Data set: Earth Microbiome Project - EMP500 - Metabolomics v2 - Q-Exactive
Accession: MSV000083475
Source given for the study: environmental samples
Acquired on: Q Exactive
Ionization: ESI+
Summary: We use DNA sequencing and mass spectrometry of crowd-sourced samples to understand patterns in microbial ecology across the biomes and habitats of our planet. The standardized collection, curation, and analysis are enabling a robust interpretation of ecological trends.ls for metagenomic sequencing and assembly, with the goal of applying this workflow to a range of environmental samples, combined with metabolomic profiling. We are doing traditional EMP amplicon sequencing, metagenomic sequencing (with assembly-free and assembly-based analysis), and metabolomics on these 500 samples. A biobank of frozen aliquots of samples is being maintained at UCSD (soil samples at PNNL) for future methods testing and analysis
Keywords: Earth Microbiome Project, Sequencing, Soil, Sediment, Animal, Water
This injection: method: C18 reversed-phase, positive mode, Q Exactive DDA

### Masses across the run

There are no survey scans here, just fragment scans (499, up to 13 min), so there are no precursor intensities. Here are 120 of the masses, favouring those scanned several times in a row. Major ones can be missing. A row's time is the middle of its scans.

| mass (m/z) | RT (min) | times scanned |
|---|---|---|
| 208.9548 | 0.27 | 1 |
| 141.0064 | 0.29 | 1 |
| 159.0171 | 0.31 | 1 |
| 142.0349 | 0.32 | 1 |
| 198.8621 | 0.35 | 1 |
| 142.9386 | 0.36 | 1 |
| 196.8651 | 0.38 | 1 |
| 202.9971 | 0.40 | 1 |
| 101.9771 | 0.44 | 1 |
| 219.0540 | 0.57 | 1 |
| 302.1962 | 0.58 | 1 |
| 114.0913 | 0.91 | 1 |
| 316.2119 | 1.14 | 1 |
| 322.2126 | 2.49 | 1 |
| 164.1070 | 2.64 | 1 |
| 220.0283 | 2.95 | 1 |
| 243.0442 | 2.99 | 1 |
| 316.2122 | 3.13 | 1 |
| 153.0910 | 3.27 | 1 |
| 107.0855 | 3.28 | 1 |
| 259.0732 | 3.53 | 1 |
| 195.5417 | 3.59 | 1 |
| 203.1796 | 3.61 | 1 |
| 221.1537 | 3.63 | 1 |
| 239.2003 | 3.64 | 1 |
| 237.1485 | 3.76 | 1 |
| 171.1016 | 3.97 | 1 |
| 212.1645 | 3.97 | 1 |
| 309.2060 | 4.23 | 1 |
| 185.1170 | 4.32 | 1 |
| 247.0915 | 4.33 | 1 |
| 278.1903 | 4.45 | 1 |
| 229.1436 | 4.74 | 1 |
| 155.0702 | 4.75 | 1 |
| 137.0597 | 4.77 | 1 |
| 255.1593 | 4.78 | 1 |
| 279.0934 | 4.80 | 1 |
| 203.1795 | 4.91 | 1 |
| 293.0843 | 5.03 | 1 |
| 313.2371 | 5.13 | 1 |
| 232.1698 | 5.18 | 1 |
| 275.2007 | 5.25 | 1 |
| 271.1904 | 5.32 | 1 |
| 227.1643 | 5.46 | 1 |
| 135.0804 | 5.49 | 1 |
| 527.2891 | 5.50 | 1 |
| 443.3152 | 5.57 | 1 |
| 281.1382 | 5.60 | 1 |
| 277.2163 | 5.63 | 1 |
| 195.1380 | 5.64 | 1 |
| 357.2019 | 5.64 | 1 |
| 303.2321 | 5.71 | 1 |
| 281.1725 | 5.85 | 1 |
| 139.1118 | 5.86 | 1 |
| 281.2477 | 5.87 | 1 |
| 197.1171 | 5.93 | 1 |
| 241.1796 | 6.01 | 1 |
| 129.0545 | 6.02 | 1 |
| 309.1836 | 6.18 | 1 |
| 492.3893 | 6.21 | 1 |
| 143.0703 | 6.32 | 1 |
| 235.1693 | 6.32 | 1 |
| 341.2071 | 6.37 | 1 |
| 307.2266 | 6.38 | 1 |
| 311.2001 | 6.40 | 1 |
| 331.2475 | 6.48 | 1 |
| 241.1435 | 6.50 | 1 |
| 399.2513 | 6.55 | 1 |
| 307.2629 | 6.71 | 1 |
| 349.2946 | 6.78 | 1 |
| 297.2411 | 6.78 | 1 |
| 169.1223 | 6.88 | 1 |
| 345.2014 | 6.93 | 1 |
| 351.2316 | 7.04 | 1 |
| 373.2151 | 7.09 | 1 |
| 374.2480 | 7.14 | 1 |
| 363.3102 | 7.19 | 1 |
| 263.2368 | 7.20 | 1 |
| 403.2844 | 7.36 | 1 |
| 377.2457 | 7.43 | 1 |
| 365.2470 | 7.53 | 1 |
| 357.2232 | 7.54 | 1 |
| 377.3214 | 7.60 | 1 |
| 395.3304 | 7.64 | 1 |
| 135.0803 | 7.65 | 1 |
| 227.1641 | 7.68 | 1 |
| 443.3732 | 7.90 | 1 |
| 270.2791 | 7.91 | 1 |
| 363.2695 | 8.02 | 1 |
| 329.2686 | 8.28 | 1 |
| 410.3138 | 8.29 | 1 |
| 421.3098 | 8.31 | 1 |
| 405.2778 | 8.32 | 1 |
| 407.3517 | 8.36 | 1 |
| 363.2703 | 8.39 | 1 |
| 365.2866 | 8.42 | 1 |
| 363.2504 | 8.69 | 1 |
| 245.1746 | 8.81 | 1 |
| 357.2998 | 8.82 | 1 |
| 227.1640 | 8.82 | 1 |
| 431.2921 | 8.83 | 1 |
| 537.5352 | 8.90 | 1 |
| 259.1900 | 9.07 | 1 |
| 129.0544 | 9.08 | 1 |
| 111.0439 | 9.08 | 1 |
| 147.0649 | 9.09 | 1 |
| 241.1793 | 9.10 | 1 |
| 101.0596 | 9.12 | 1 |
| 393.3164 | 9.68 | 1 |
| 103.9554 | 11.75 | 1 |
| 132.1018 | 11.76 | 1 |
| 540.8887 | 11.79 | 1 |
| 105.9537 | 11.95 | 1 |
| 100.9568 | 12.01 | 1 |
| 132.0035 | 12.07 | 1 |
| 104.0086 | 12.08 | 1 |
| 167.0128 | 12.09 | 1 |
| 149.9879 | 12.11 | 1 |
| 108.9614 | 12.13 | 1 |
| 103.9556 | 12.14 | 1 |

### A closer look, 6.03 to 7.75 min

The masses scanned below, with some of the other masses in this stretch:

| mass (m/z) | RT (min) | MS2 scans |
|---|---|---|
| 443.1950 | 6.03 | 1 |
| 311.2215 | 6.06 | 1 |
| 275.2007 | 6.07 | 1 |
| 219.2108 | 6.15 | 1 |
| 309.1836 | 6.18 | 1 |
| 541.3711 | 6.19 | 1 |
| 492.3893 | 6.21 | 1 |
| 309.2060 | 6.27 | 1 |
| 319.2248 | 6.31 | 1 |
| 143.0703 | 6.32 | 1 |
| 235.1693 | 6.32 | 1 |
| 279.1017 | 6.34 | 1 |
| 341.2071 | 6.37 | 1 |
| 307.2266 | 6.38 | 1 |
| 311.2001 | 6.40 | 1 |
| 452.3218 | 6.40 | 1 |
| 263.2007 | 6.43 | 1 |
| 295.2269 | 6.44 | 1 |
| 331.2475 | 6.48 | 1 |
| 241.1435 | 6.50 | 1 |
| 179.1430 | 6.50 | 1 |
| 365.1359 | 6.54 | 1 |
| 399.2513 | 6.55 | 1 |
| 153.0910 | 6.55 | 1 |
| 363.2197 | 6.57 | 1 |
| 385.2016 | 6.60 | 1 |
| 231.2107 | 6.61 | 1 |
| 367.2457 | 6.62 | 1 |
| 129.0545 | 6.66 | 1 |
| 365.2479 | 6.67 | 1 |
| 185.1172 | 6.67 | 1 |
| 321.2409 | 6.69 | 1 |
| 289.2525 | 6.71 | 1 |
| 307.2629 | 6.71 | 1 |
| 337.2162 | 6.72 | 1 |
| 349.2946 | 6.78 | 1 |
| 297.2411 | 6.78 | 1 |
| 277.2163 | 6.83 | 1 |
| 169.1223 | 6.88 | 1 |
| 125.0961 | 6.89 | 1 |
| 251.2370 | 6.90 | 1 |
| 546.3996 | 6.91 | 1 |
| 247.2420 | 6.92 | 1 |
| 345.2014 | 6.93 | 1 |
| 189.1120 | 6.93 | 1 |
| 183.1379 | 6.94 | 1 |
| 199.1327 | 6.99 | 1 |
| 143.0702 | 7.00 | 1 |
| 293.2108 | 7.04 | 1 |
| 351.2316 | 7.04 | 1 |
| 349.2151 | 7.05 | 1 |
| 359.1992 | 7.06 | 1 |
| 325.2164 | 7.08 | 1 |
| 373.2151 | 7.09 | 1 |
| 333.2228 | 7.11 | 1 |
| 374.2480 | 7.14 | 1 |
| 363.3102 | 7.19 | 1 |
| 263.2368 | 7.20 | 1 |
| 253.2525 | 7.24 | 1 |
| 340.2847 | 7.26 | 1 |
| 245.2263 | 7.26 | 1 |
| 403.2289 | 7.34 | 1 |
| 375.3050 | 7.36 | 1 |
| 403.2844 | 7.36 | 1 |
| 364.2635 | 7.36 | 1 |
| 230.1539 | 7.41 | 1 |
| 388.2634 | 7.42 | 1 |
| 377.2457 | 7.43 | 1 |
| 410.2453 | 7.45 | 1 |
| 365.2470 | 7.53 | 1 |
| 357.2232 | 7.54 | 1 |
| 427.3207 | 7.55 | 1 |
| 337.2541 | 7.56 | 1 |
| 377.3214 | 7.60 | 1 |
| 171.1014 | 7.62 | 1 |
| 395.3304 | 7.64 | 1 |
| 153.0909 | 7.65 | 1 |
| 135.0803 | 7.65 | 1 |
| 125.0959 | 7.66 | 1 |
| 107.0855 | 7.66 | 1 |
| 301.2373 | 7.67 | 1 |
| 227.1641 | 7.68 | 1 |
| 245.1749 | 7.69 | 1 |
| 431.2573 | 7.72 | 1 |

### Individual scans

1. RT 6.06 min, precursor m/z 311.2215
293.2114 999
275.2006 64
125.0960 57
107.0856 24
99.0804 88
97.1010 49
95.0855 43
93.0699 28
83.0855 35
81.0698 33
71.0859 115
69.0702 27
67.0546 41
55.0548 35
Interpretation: Composition C18H31O4+; not identified further.
Peak assignments:
67.0546 C5H7+
71.0859 C5H11+
95.0855 C7H11+
97.1010 C7H13+
99.0804 C6H11O+
125.0960 C8H13O+ (loss of C10H18O3)
275.2006 C18H27O2+ (loss of 2 H2O)
293.2114 C18H29O3+ (loss of H2O)

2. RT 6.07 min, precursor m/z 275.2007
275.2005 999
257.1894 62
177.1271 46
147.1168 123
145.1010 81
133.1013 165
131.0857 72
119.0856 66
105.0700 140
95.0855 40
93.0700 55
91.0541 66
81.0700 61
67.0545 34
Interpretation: Composition C18H27O2+; not identified further. Likely class: Fatty Acyls.
Peak assignments:
67.0545 C5H7+
81.0700 C6H9+ (loss of C12H18O2)
91.0541 C7H7+ (loss of C11H20O2)
93.0700 C7H9+ (loss of C11H18O2)
95.0855 C7H11+ (loss of C11H16O2)
105.0700 C8H9+ (loss of C10H18O2)
119.0856 C9H11+ (loss of C9H16O2)
131.0857 C10H11+ (loss of C8H16O2)
133.1013 C10H13+ (loss of C8H14O2)
145.1010 C11H13+ (loss of C7H14O2)
147.1168 C11H15+ (loss of C7H12O2)
177.1271 C12H17O+ (loss of C6H10O)
257.1894 C18H25O+ (loss of H2O)
275.2005 C18H27O2+ (precursor)
Possible structures for C18H28O3 [M+H-H2O]+ (probability):
FA 18:4+1O, CCC=CCC1C(=O)C=CC1CCCCCCCC(=O)O (12%)
10-OPDA, CCC=CCC1C=CC(=O)C1CCCCCCCC(=O)O (3%)
something else (85%)

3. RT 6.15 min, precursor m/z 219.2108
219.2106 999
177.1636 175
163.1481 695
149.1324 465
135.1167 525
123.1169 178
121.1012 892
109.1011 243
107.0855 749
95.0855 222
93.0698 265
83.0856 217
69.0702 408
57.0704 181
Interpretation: Composition C16H27+; not identified further.
Peak assignments:
57.0704 C4H9+ (loss of C12H18)
69.0702 C5H9+ (loss of C11H18)
83.0856 C6H11+ (loss of C10H16)
93.0698 C7H9+ (loss of C9H18)
95.0855 C7H11+ (loss of C9H16)
107.0855 C8H11+ (loss of C8H16)
109.1011 C8H13+ (loss of C8H14)
121.1012 C9H13+ (loss of C7H14)
123.1169 C9H15+ (loss of C7H12)
135.1167 C10H15+ (loss of C6H12)
149.1324 C11H17+ (loss of C5H10)
163.1481 C12H19+ (loss of C4H8)
177.1636 C13H21+ (loss of C3H6)
219.2106 C16H27+ (precursor)

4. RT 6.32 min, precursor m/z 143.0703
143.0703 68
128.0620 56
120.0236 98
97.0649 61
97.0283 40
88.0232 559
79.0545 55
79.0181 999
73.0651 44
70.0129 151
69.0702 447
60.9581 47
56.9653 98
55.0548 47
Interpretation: Ion C7H11O3+, likely [M+H]+ of C7H10O3; structure open.
Peak assignments:
55.0548 C4H7+ (loss of C3H4O3)
69.0702 C5H9+ (loss of C2H2O3)
73.0651 C4H9O+ (loss of C3H2O2)
79.0181 C5H3O+
79.0545 C6H7+ (loss of CH2O2 + H2O)
97.0649 C6H9O+ (loss of CH2O2)
143.0703 C7H11O3+ (precursor)

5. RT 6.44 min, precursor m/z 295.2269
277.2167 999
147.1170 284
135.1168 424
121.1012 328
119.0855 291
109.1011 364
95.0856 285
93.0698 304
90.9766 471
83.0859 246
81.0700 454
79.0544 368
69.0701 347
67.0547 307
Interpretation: Composition C18H31O3+; not identified further.
Peak assignments:
67.0547 C5H7+
69.0701 C5H9+
79.0544 C6H7+
81.0700 C6H9+
83.0859 C6H11+
93.0698 C7H9+
95.0856 C7H11+
109.1011 C8H13+ (loss of C10H18O3)
119.0855 C9H11+ (loss of C9H20O3)
121.1012 C9H13+ (loss of C9H18O3)
135.1168 C10H15+ (loss of C8H16O3)
147.1170 C11H15+ (loss of C7H16O3)
277.2167 C18H29O2+ (loss of H2O)

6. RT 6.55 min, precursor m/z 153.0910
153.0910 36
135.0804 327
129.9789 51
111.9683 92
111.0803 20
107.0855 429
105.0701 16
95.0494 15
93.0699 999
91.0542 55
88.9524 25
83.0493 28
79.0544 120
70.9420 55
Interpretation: Composition C9H13O2+; not identified further.
Peak assignments:
79.0544 C6H7+ (loss of C3H6O2)
91.0542 C7H7+ (loss of C2H6O2)
93.0699 C7H9+ (loss of C2H4O2)
107.0855 C8H11+ (loss of CH2O2)
135.0804 C9H11O+ (loss of H2O)
153.0910 C9H13O2+ (precursor)

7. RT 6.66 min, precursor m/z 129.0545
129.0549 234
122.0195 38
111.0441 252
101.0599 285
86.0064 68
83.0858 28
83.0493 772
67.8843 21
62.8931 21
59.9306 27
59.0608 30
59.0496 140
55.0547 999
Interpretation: Composition C6H9O3+; not identified further.
Peak assignments:
55.0547 C4H7+ (loss of C2H2O3)
59.0496 C3H7O+ (loss of C3H2O2)
83.0493 C5H7O+ (loss of CH2O2)
101.0599 C5H9O2+ (loss of CO)
111.0441 C6H7O2+ (loss of H2O)
129.0549 C6H9O3+ (precursor)

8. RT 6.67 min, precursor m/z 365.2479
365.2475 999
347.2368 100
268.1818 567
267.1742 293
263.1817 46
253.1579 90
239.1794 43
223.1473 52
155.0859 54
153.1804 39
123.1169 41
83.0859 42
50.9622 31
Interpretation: Tentative composition C25H33O2+.
Peak assignments:
83.0859 C6H11+
123.1169 C9H15+
155.0859 C12H11+
223.1473 C17H19+ (loss of C8H14O2)
239.1794 C18H23+ (loss of C7H10O2)
253.1579 C18H21O+ (loss of C7H12O)
267.1742 C19H23O+ (loss of C6H10O)
268.1818 C19H24O+•
347.2368 C25H31O+ (loss of H2O)
365.2475 C25H33O2+ (precursor)

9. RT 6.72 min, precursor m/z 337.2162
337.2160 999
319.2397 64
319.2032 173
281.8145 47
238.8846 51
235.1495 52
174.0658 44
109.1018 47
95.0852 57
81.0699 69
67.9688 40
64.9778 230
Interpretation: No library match. Formula: undetermined. Small ions: 109.1018 C8H13+, 95.0852 C7H11+, 81.0699 C6H9+.

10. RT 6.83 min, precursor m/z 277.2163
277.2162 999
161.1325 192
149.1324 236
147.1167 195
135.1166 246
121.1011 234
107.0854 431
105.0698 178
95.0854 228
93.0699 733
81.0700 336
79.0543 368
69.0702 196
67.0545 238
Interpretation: Composition C18H29O2+; not identified further.
Peak assignments:
67.0545 C5H7+
69.0702 C5H9+
79.0543 C6H7+ (loss of C12H22O2)
81.0700 C6H9+ (loss of C12H20O2)
93.0699 C7H9+ (loss of C11H20O2)
95.0854 C7H11+ (loss of C11H18O2)
105.0698 C8H9+ (loss of C10H20O2)
107.0854 C8H11+ (loss of C10H18O2)
121.1011 C9H13+ (loss of C9H16O2)
135.1166 C10H15+ (loss of C8H14O2)
147.1167 C11H15+ (loss of C7H14O2)
149.1324 C11H17+ (loss of C7H12O2)
161.1325 C12H17+ (loss of C6H12O2)
277.2162 C18H29O2+ (precursor)

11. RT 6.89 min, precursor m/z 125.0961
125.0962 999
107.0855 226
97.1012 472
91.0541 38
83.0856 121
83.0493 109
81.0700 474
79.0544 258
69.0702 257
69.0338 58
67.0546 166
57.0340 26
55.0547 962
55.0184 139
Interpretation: Composition C8H13O+; not identified further.
Peak assignments:
55.0184 C3H3O+ (loss of C5H10)
55.0547 C4H7+ (loss of C4H6O)
67.0546 C5H7+ (loss of C3H6O)
69.0338 C4H5O+ (loss of C4H8)
69.0702 C5H9+ (loss of C3H4O)
79.0544 C6H7+ (loss of C2H6O)
81.0700 C6H9+ (loss of C2H4O)
83.0493 C5H7O+ (loss of C3H6)
83.0856 C6H11+ (loss of C2H2O)
97.1012 C7H13+ (loss of CO)
107.0855 C8H11+ (loss of H2O)
125.0962 C8H13O+ (precursor)

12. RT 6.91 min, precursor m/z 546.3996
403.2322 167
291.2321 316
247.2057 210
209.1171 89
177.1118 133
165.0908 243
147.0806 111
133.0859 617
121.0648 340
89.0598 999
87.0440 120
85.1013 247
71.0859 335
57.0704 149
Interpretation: Level 3: related to the [M+NH4]+ ion of Nonoxynol-9, CCCCCCCCCc1ccc(OCCOCCOCCOCCOCCOCCOCCOCCOCCO)cc1, with -C4H8O2 (-88.0524 Da). So [M+NH4]+ of C29H52O8. The formula is firmer than the structure.
Peak assignments:
57.0704 C4H9+
71.0859 C5H11+
85.1013 C6H13+
87.0440 C4H7O2+
121.0648 C8H9O+
147.0806 C10H11O+
165.0908 C10H13O2+
209.1171 C12H17O3+
247.2057 C17H27O+
291.2321 C19H31O2+
403.2322 C20H35O8+ (loss of C9H21N)

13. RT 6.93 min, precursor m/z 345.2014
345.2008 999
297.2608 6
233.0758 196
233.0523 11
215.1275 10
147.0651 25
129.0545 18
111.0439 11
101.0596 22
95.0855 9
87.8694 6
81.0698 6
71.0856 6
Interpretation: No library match. Formula: undetermined. Small ions: 129.0545 C6H9O3+, 111.0439 C6H7O2+, 101.0596 C5H9O2+.

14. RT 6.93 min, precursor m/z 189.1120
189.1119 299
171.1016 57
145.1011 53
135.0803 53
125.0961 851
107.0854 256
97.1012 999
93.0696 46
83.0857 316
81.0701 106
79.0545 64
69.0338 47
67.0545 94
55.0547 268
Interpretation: Ion C9H17O4+, likely [M+H]+ of C9H16O4; structure open. Likely class: Fatty Acyls.
Peak assignments:
55.0547 C4H7+ (loss of C5H10O4)
67.0545 C5H7+ (loss of C4H10O4)
69.0338 C4H5O+ (loss of C5H12O3)
79.0545 C6H7+
81.0701 C6H9+ (loss of C3H8O4)
83.0857 C6H11+ (loss of C3H6O4)
93.0696 C7H9+
97.1012 C7H13+ (loss of C2H4O4)
107.0854 C8H11+
125.0961 C8H13O+ (loss of CH2O2 + H2O)
135.0803 C9H11O+ (loss of 3 H2O)
171.1016 C9H15O3+ (loss of H2O)
189.1119 C9H17O4+ (precursor)
Possible structures for C9H16O4 [M+H]+ (probability):
Azelaic acid, O=C(O)CCCCCCCC(=O)O (26%)
3-ethylheptanedioic acid, CCC(CCCC(=O)O)CC(=O)O (3%)
3,4-dimethylheptanedioic acid, CC(CCC(=O)O)C(C)CC(=O)O (3%)
something else (68%)

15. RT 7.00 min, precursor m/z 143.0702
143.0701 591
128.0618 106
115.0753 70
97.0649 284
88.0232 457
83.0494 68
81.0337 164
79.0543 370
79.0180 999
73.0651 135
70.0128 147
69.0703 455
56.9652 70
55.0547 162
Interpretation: Composition C7H11O3+; not identified further.
Peak assignments:
55.0547 C4H7+ (loss of C3H4O3)
69.0703 C5H9+ (loss of C2H2O3)
73.0651 C4H9O+ (loss of C3H2O2)
79.0180 C5H3O+
79.0543 C6H7+ (loss of CH2O2 + H2O)
81.0337 C5H5O+ (loss of C2H6O2)
83.0494 C5H7O+ (loss of C2H4O2)
97.0649 C6H9O+ (loss of CH2O2)
115.0753 C6H11O2+ (loss of CO)
143.0701 C7H11O3+ (precursor)
Possible structures (probability):
pimelic acid, O=C(O)CCCCCC(=O)O as [M+H-H2O]+ (5%)
3-methyloxepane-2,7-dione, CC1CCCC(=O)OC1=O as [M+H]+ (5%)
oxocane-2,7-dione, O=C1CCCCC(=O)OC1 as [M+H]+ (4%)
something else (86%)

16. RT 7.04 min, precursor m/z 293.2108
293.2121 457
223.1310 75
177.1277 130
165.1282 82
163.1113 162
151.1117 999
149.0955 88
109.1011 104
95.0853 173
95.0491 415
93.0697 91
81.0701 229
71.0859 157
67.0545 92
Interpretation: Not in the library, but it fragments like FA 18:3;O offset by -2.0157 = -H2. That gives C18H28O3 ([M+H]+). Treat the relationship as a lead only.
Peak assignments:
67.0545 C5H7+
71.0859 C5H11+
81.0701 C6H9+
93.0697 C7H9+
95.0491 C6H7O+ (loss of C12H22O2)
95.0853 C7H11+ (loss of C11H18O3)
109.1011 C8H13+ (loss of C10H16O3)
149.0955 C10H13O+ (loss of C8H16O2)
151.1117 C10H15O+ (loss of C8H14O2)
163.1113 C11H15O+ (loss of C7H14O2)
165.1282 C11H17O+ (loss of C7H12O2)
177.1277 C12H17O+ (loss of C6H12O2)
293.2121 C18H29O3+ (precursor)

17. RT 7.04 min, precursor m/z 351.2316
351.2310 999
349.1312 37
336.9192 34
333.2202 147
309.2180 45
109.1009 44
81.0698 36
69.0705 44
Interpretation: Ion C24H31O2+, likely [M+H]+ of C24H30O2; structure open.
Peak assignments:
69.0705 C5H9+
81.0698 C6H9+
109.1009 C8H13+
333.2202 C24H29O+ (loss of H2O)
351.2310 C24H31O2+ (precursor)
Possible structures (probability):
CC(=Cc1ccc(CO)cc1)c1ccc2c(c1)C(C)(C)C(O)CC2(C)C as [M+H]+ (42%)
CC12CCC(=O)C=C1C1CC1C1C2CCC2(C)C1C1CC1C21CCC(O)O1 as [M+H-H2O]+ (4%)
CC1=C(c2ccc(C3=C(C)C4CCC(O4)C3C)cc2)C(C)C2CCC1O2 as [M+H]+ (4%)
something else (50%)

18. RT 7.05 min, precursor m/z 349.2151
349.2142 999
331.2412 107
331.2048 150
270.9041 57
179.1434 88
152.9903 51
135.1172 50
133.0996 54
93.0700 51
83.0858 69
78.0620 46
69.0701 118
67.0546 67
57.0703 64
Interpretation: Tentative composition C22H30NaO2+. This ion alone may not settle the call.
Peak assignments:
57.0703 C4H9+
67.0546 C5H7+
69.0701 C5H9+
83.0858 C6H11+
93.0700 C7H9+
135.1172 C10H15+
179.1434 C12H19O+ (loss of C10H11NaO)
349.2142 C22H30NaO2+ (precursor)

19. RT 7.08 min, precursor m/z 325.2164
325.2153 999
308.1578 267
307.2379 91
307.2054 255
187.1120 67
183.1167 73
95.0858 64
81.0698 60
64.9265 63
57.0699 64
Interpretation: Ion C22H29O2+, likely [M+H]+ of C22H28O2; structure open.
Peak assignments:
57.0699 C4H9+
81.0698 C6H9+
95.0858 C7H11+
183.1167 C14H15+ (loss of C8H14O2)
187.1120 C13H15O+ (loss of C9H14O)
307.2054 C22H27O+ (loss of H2O)
325.2153 C22H29O2+ (precursor)
Possible structures (probability):
megestrol, CC(=O)C1(O)CCC2C3C=C(C)C4=CC(=O)CCC4(C)C3CCC21C as [M+H-H2O]+ (13%)
C1=CC2(C=C1)OC21CCC2(C=CC3(C2)OC3C2CCCCC2)CC1 as [M+H]+ (3%)
something else (84%)

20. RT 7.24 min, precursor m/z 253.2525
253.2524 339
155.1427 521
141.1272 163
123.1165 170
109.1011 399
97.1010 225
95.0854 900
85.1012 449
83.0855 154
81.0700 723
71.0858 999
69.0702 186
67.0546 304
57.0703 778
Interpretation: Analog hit: stearic acid | CCCCCCCCCCCCCCCCCC(=O)O | [M+H-H2O]+ | delta -14.0157 | -CH2. That gives C17H33O+. The link is tentative.
Peak assignments:
57.0703 C4H9+ (loss of C13H24O)
67.0546 C5H7+ (loss of C12H26O)
69.0702 C5H9+ (loss of C12H24O)
71.0858 C5H11+ (loss of C12H22O)
81.0700 C6H9+ (loss of C11H24O)
83.0855 C6H11+ (loss of C11H22O)
85.1012 C6H13+ (loss of C11H20O)
95.0854 C7H11+ (loss of C10H22O)
97.1010 C7H13+ (loss of C10H20O)
109.1011 C8H13+ (loss of C9H20O)
123.1165 C9H15+ (loss of C8H18O)
253.2524 C17H33O+ (precursor)

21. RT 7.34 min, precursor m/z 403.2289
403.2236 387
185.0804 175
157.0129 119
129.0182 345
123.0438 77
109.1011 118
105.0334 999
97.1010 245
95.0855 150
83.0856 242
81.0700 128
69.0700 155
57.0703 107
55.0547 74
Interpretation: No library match. Formula: undetermined. Small ions: 129.0182 C5H5O4+, 123.0438 C7H7O2+, 109.1011 C8H13+, 97.1010 C7H13+, 95.0855 C7H11+, 83.0856 C6H11+, 81.0700 C6H9+, 69.0700 C5H9+, 57.0703 C4H9+, 55.0547 C4H7+.

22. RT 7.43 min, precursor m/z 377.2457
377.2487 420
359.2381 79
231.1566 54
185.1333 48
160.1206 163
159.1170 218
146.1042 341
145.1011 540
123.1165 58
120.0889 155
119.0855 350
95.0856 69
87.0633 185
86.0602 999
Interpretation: Composition C24H34NaO2+; not identified further. This ion alone may not settle the call. Much of the strong signal is not assigned to this ion.

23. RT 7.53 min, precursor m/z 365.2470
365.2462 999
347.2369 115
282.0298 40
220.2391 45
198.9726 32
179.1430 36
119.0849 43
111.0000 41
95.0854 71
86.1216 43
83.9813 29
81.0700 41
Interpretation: Tentative composition C25H33O2+.
Peak assignments:
81.0700 C6H9+
95.0854 C7H11+
119.0849 C9H11+
179.1430 C12H19O+ (loss of C13H14O)
347.2369 C25H31O+ (loss of H2O)
365.2462 C25H33O2+ (precursor)
Possible structures (probability):
Anhydroophiobolin A, CC(C)=CC1CC(C)C2(CCC3(C)CC4C(C)=CC(=O)C4C(C=O)=CCC32)O1 as [M+H-H2O]+ (11%)
CC(C=CC1=C(C)CCCC1(C)C)=CC=CC(C)=CC=C1C(=O)CC=C1O as [M+H]+ (9%)
something else (80%)

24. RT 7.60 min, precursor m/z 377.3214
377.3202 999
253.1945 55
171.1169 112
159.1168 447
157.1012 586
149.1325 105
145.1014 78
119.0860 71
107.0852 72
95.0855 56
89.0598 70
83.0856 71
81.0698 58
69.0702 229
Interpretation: Composition C28H41+; not identified further.
Peak assignments:
69.0702 C5H9+
81.0698 C6H9+
83.0856 C6H11+
95.0855 C7H11+
107.0852 C8H11+
119.0860 C9H11+
145.1014 C11H13+
149.1325 C11H17+
157.1012 C12H13+
159.1168 C12H15+
171.1169 C13H15+
253.1945 C19H25+ (loss of C9H16)
377.3202 C28H41+ (precursor)
Possible structures for C28H44O2 [M+H-2H2O]+ (probability):
CC1=C(C=CC2=CCCC3(C)C2CCC3C(C)C=CC(C)C(C)C)CC(O)CC1O (6%)
CC(C)C(C)C=CC(C)C1CCC2C3=C(CCC21C)C1(C)CCC(O)CC1(O)C=C3 (in silico) (5%)
something else (89%)

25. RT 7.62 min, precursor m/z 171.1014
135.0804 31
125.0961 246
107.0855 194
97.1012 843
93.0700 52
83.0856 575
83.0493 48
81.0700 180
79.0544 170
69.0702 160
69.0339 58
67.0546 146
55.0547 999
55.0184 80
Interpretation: Composition C9H15O3+; not identified further. Likely class: Lactones.
Peak assignments:
55.0184 C3H3O+ (loss of C6H12O2)
55.0547 C4H7+ (loss of C5H8O3)
67.0546 C5H7+ (loss of C4H8O3)
69.0339 C4H5O+ (loss of C5H10O2)
69.0702 C5H9+ (loss of C4H6O3)
79.0544 C6H7+ (loss of C3H8O3)
81.0700 C6H9+ (loss of C3H6O3)
83.0493 C5H7O+ (loss of C4H8O2)
83.0856 C6H11+ (loss of C3H4O3)
93.0700 C7H9+ (loss of C2H6O3)
97.1012 C7H13+ (loss of C2H2O3)
107.0855 C8H11+ (loss of CH2O2 + H2O)
125.0961 C8H13O+ (loss of CH2O2)

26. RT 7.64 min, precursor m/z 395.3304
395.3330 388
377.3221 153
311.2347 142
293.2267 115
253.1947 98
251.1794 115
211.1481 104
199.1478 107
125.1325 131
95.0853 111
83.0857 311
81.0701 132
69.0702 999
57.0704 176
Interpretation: Ion C28H43O+, likely [M+H]+ of C28H42O; structure open.
Peak assignments:
57.0704 C4H9+
69.0702 C5H9+
81.0701 C6H9+
83.0857 C6H11+
95.0853 C7H11+
125.1325 C9H17+
199.1478 C15H19+ (loss of C13H24O)
211.1481 C16H19+ (loss of C12H24O)
251.1794 C19H23+ (loss of C9H20O)
253.1947 C19H25+ (loss of C9H18O)
293.2267 C22H29+ (loss of C6H14O)
395.3330 C28H43O+ (precursor)
Possible structures (probability):
CC(C)C(C)C=CC(C)C1CC=C2C3=C(CCC21C)C1(C)CCC(O)CC1=CC3 as [M+H]+ (22%)
Cerevisterol, CC(C)C(C)C=CC(C)C1CCC2C3=CC(O)C4(O)CC(O)CCC4(C)C3CCC21C as [M+H-2H2O]+ (14%)
something else (64%)

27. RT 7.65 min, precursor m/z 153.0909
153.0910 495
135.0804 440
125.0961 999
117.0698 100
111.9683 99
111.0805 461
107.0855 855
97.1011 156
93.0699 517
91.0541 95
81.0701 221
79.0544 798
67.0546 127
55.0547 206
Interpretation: Composition C9H13O2+; not identified further.
Peak assignments:
55.0547 C4H7+ (loss of C5H6O2)
67.0546 C5H7+ (loss of C4H6O2)
79.0544 C6H7+ (loss of C3H6O2)
81.0701 C6H9+ (loss of C3H4O2)
91.0541 C7H7+ (loss of C2H6O2)
93.0699 C7H9+ (loss of C2H4O2)
97.1011 C7H13+ (loss of C2O2)
107.0855 C8H11+ (loss of CH2O2)
111.0805 C7H11O+ (loss of C2H2O)
117.0698 C9H9+ (loss of 2 H2O)
125.0961 C8H13O+ (loss of CO)
135.0804 C9H11O+ (loss of H2O)
153.0910 C9H13O2+ (precursor)

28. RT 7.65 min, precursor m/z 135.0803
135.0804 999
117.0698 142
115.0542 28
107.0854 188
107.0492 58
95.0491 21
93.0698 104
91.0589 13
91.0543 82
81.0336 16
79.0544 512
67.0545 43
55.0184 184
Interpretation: Composition C9H11O+; not identified further.
Peak assignments:
55.0184 C3H3O+ (loss of C6H8)
67.0545 C5H7+ (loss of C4H4O)
79.0544 C6H7+ (loss of C3H4O)
91.0543 C7H7+ (loss of C2H4O)
93.0698 C7H9+ (loss of C2H2O)
95.0491 C6H7O+ (loss of C3H4)
107.0492 C7H7O+ (loss of C2H4)
107.0854 C8H11+ (loss of CO)
117.0698 C9H9+ (loss of H2O)
135.0804 C9H11O+ (precursor)

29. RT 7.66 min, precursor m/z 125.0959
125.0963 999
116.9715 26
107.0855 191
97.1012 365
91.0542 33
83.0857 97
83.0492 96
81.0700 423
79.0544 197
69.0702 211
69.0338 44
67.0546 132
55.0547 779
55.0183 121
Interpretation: Composition C8H13O+; not identified further.
Peak assignments:
55.0183 C3H3O+ (loss of C5H10)
55.0547 C4H7+ (loss of C4H6O)
67.0546 C5H7+ (loss of C3H6O)
69.0338 C4H5O+ (loss of C4H8)
69.0702 C5H9+ (loss of C3H4O)
79.0544 C6H7+ (loss of C2H6O)
81.0700 C6H9+ (loss of C2H4O)
83.0492 C5H7O+ (loss of C3H6)
83.0857 C6H11+ (loss of C2H2O)
91.0542 C7H7+
97.1012 C7H13+ (loss of CO)
107.0855 C8H11+ (loss of H2O)
125.0963 C8H13O+ (precursor)

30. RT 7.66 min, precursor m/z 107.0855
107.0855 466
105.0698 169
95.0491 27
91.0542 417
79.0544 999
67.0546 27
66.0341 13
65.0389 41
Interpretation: Composition C8H11+; not identified further.
Peak assignments:
65.0389 C5H5+ (loss of C3H6)
79.0544 C6H7+ (loss of C2H4)
91.0542 C7H7+ (loss of CH4)
107.0855 C8H11+ (precursor)

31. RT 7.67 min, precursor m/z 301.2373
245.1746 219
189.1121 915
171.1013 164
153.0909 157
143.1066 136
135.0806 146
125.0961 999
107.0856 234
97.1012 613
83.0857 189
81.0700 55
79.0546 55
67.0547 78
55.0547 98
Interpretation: Ion C17H33O4+, likely [M+H]+ of C17H32O4; structure open.
Peak assignments:
55.0547 C4H7+
67.0547 C5H7+
79.0546 C6H7+
81.0700 C6H9+
83.0857 C6H11+
97.1012 C7H13+
107.0856 C8H11+
125.0961 C8H13O+ (loss of C9H20O3)
135.0806 C9H11O+
143.1066 C8H15O2+ (loss of C9H18O2)
153.0909 C9H13O2+
171.1013 C9H15O3+ (loss of C8H18O)
189.1121 C9H17O4+ (loss of C8H16)
245.1746 C13H25O4+ (loss of C4H8)
Possible structures for C17H32O4 [M+H]+ (probability):
Dibutyl nonanedioate, CCCCOC(=O)CCCCCCCC(=O)OCCCC (9%)
bis(2-methylpropyl) nonanedioate, CC(C)COC(=O)CCCCCCCC(=O)OCC(C)C (4%)
something else (87%)

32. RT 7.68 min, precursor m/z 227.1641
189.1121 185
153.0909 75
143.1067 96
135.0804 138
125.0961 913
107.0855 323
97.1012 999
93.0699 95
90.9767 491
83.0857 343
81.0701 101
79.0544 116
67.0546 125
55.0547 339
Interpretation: Composition C13H23O3+; not identified further.
Peak assignments:
55.0547 C4H7+ (loss of C9H16O3)
67.0546 C5H7+ (loss of C8H16O3)
79.0544 C6H7+ (loss of C7H16O3)
81.0701 C6H9+ (loss of C7H14O3)
83.0857 C6H11+ (loss of C7H12O3)
93.0699 C7H9+ (loss of C6H14O3)
97.1012 C7H13+ (loss of C6H10O3)
107.0855 C8H11+ (loss of C5H12O3)
125.0961 C8H13O+ (loss of C5H10O2)
143.1067 C8H15O2+ (loss of C5H8O)
153.0909 C9H13O2+ (loss of C4H10O)
Possible structures for C13H24O4 [M+H-H2O]+ (probability):
9-butoxy-9-oxononanoic acid, CCCCOC(=O)CCCCCCCC(=O)O (in silico) (11%)
9-(2-methylpropoxy)-9-oxononanoic acid, CC(C)COC(=O)CCCCCCCC(=O)O (in silico) (4%)
something else (85%)

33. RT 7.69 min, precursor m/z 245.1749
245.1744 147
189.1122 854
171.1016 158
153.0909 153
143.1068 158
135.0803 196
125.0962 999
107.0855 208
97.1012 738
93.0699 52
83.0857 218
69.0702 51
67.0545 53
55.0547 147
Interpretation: Composition C13H25O4+; not identified further. Likely class: Fatty Acyls.
Peak assignments:
55.0547 C4H7+ (loss of C9H18O4)
67.0545 C5H7+ (loss of C8H18O4)
69.0702 C5H9+ (loss of C8H16O4)
83.0857 C6H11+ (loss of C7H14O4)
93.0699 C7H9+
97.1012 C7H13+ (loss of C6H12O4)
107.0855 C8H11+
125.0962 C8H13O+ (loss of C5H12O3)
143.1068 C8H15O2+ (loss of C5H10O2)
171.1016 C9H15O3+ (loss of C4H10O)
189.1122 C9H17O4+ (loss of C4H8)
245.1744 C13H25O4+ (precursor)

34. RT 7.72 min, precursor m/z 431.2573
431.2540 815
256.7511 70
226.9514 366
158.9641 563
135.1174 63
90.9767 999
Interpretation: Tentative composition C27H36NaO3+. This ion alone may not settle the call. Much of the strong signal is not assigned to this ion.

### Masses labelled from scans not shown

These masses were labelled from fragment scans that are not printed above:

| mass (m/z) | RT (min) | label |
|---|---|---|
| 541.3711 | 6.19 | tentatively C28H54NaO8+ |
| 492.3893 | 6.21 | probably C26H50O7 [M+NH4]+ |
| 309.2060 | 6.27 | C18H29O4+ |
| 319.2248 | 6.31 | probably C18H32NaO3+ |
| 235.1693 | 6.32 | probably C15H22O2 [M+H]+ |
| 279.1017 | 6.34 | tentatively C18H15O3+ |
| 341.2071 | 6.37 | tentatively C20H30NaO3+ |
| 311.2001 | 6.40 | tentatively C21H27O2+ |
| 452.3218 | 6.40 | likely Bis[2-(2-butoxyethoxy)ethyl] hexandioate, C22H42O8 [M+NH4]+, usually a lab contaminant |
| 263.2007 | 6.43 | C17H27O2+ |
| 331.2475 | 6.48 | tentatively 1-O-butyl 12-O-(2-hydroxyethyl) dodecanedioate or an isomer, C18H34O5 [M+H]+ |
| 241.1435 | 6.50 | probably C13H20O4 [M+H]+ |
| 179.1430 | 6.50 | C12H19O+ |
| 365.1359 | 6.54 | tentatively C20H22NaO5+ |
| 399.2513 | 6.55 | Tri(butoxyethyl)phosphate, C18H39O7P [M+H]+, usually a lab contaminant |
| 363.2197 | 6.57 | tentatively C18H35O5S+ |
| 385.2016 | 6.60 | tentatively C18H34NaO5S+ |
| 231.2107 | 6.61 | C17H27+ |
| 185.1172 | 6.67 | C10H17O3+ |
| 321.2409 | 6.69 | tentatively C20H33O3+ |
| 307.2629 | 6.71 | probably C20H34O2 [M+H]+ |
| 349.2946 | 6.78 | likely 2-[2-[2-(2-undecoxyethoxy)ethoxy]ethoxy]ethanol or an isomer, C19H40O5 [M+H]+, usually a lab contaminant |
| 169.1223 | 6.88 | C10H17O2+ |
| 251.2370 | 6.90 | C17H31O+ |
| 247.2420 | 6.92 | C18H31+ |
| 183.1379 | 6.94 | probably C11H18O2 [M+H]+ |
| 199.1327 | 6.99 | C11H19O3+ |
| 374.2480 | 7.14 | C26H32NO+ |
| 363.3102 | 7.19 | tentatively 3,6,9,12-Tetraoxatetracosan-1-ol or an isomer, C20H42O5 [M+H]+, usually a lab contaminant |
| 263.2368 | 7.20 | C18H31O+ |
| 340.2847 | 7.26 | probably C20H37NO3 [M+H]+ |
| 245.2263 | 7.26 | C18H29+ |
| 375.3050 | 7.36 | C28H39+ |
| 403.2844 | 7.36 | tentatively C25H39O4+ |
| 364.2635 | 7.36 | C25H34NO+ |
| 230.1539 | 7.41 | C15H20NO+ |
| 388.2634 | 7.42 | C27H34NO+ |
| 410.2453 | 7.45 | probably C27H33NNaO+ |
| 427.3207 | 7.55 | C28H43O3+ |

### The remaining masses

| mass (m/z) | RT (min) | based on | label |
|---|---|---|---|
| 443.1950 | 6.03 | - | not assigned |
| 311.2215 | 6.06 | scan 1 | C18H31O4+ |
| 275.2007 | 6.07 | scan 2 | C18H27O2+ |
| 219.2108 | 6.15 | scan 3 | C16H27+ |
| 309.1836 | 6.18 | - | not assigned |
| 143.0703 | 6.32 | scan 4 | probably C7H10O3 [M+H]+ |
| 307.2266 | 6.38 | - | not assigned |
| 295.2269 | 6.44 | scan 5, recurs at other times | C18H31O3+ (perhaps background, or a peak's tail) |
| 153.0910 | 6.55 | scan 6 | C9H13O2+ |
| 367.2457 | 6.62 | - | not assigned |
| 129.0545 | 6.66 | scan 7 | C6H9O3+ |
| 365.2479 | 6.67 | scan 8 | tentatively C25H33O2+ |
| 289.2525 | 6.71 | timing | probably [M+H-H2O]+ of the molecule that gives 307.2629 (C20H34O2) |
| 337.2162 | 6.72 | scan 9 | not assigned |
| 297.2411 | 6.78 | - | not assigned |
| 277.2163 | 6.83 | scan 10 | C18H29O2+ |
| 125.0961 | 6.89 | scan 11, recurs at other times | C8H13O+ (perhaps background, or a peak's tail) |
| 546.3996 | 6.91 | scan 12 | probably C29H52O8 [M+NH4]+ |
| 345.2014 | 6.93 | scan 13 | not assigned |
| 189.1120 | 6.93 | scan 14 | probably C9H16O4 [M+H]+ |
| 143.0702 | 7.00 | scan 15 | C7H11O3+ |
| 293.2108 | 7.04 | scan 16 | probably C18H28O3 [M+H]+ |
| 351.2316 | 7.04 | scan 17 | probably C24H30O2 [M+H]+ |
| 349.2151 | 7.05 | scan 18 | tentatively C22H30NaO2+ |
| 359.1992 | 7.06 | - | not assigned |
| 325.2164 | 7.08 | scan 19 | probably C22H28O2 [M+H]+ |
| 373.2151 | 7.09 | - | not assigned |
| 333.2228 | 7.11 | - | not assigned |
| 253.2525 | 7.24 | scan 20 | C17H33O+ |
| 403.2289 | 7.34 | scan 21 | not assigned |
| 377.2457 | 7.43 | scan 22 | probably C24H34NaO2+ (the spectrum may be mixed) |
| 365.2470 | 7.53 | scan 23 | tentatively C25H33O2+ |
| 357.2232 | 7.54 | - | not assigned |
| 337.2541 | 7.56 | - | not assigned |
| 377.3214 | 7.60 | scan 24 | C28H41+ |
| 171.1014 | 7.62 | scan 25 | C9H15O3+ |
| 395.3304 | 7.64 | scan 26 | probably C28H42O [M+H]+ |
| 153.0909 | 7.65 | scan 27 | C9H13O2+ |
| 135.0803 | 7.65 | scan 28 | C9H11O+ |
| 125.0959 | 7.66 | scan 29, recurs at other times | C8H13O+ (perhaps background, or a peak's tail) |
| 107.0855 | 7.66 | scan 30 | C8H11+ |
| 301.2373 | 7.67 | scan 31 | probably C17H32O4 [M+H]+ |
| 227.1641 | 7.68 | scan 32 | C13H23O3+ |
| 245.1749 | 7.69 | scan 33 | C13H25O4+ |
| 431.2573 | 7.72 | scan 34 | tentatively C27H36NaO3+ (the spectrum may be mixed) |

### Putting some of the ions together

- At 6.71 min, 2 masses probably come from one molecule, C20H34O2: 307.2629 [M+H]+ and 289.2525 [M+H-H2O]+.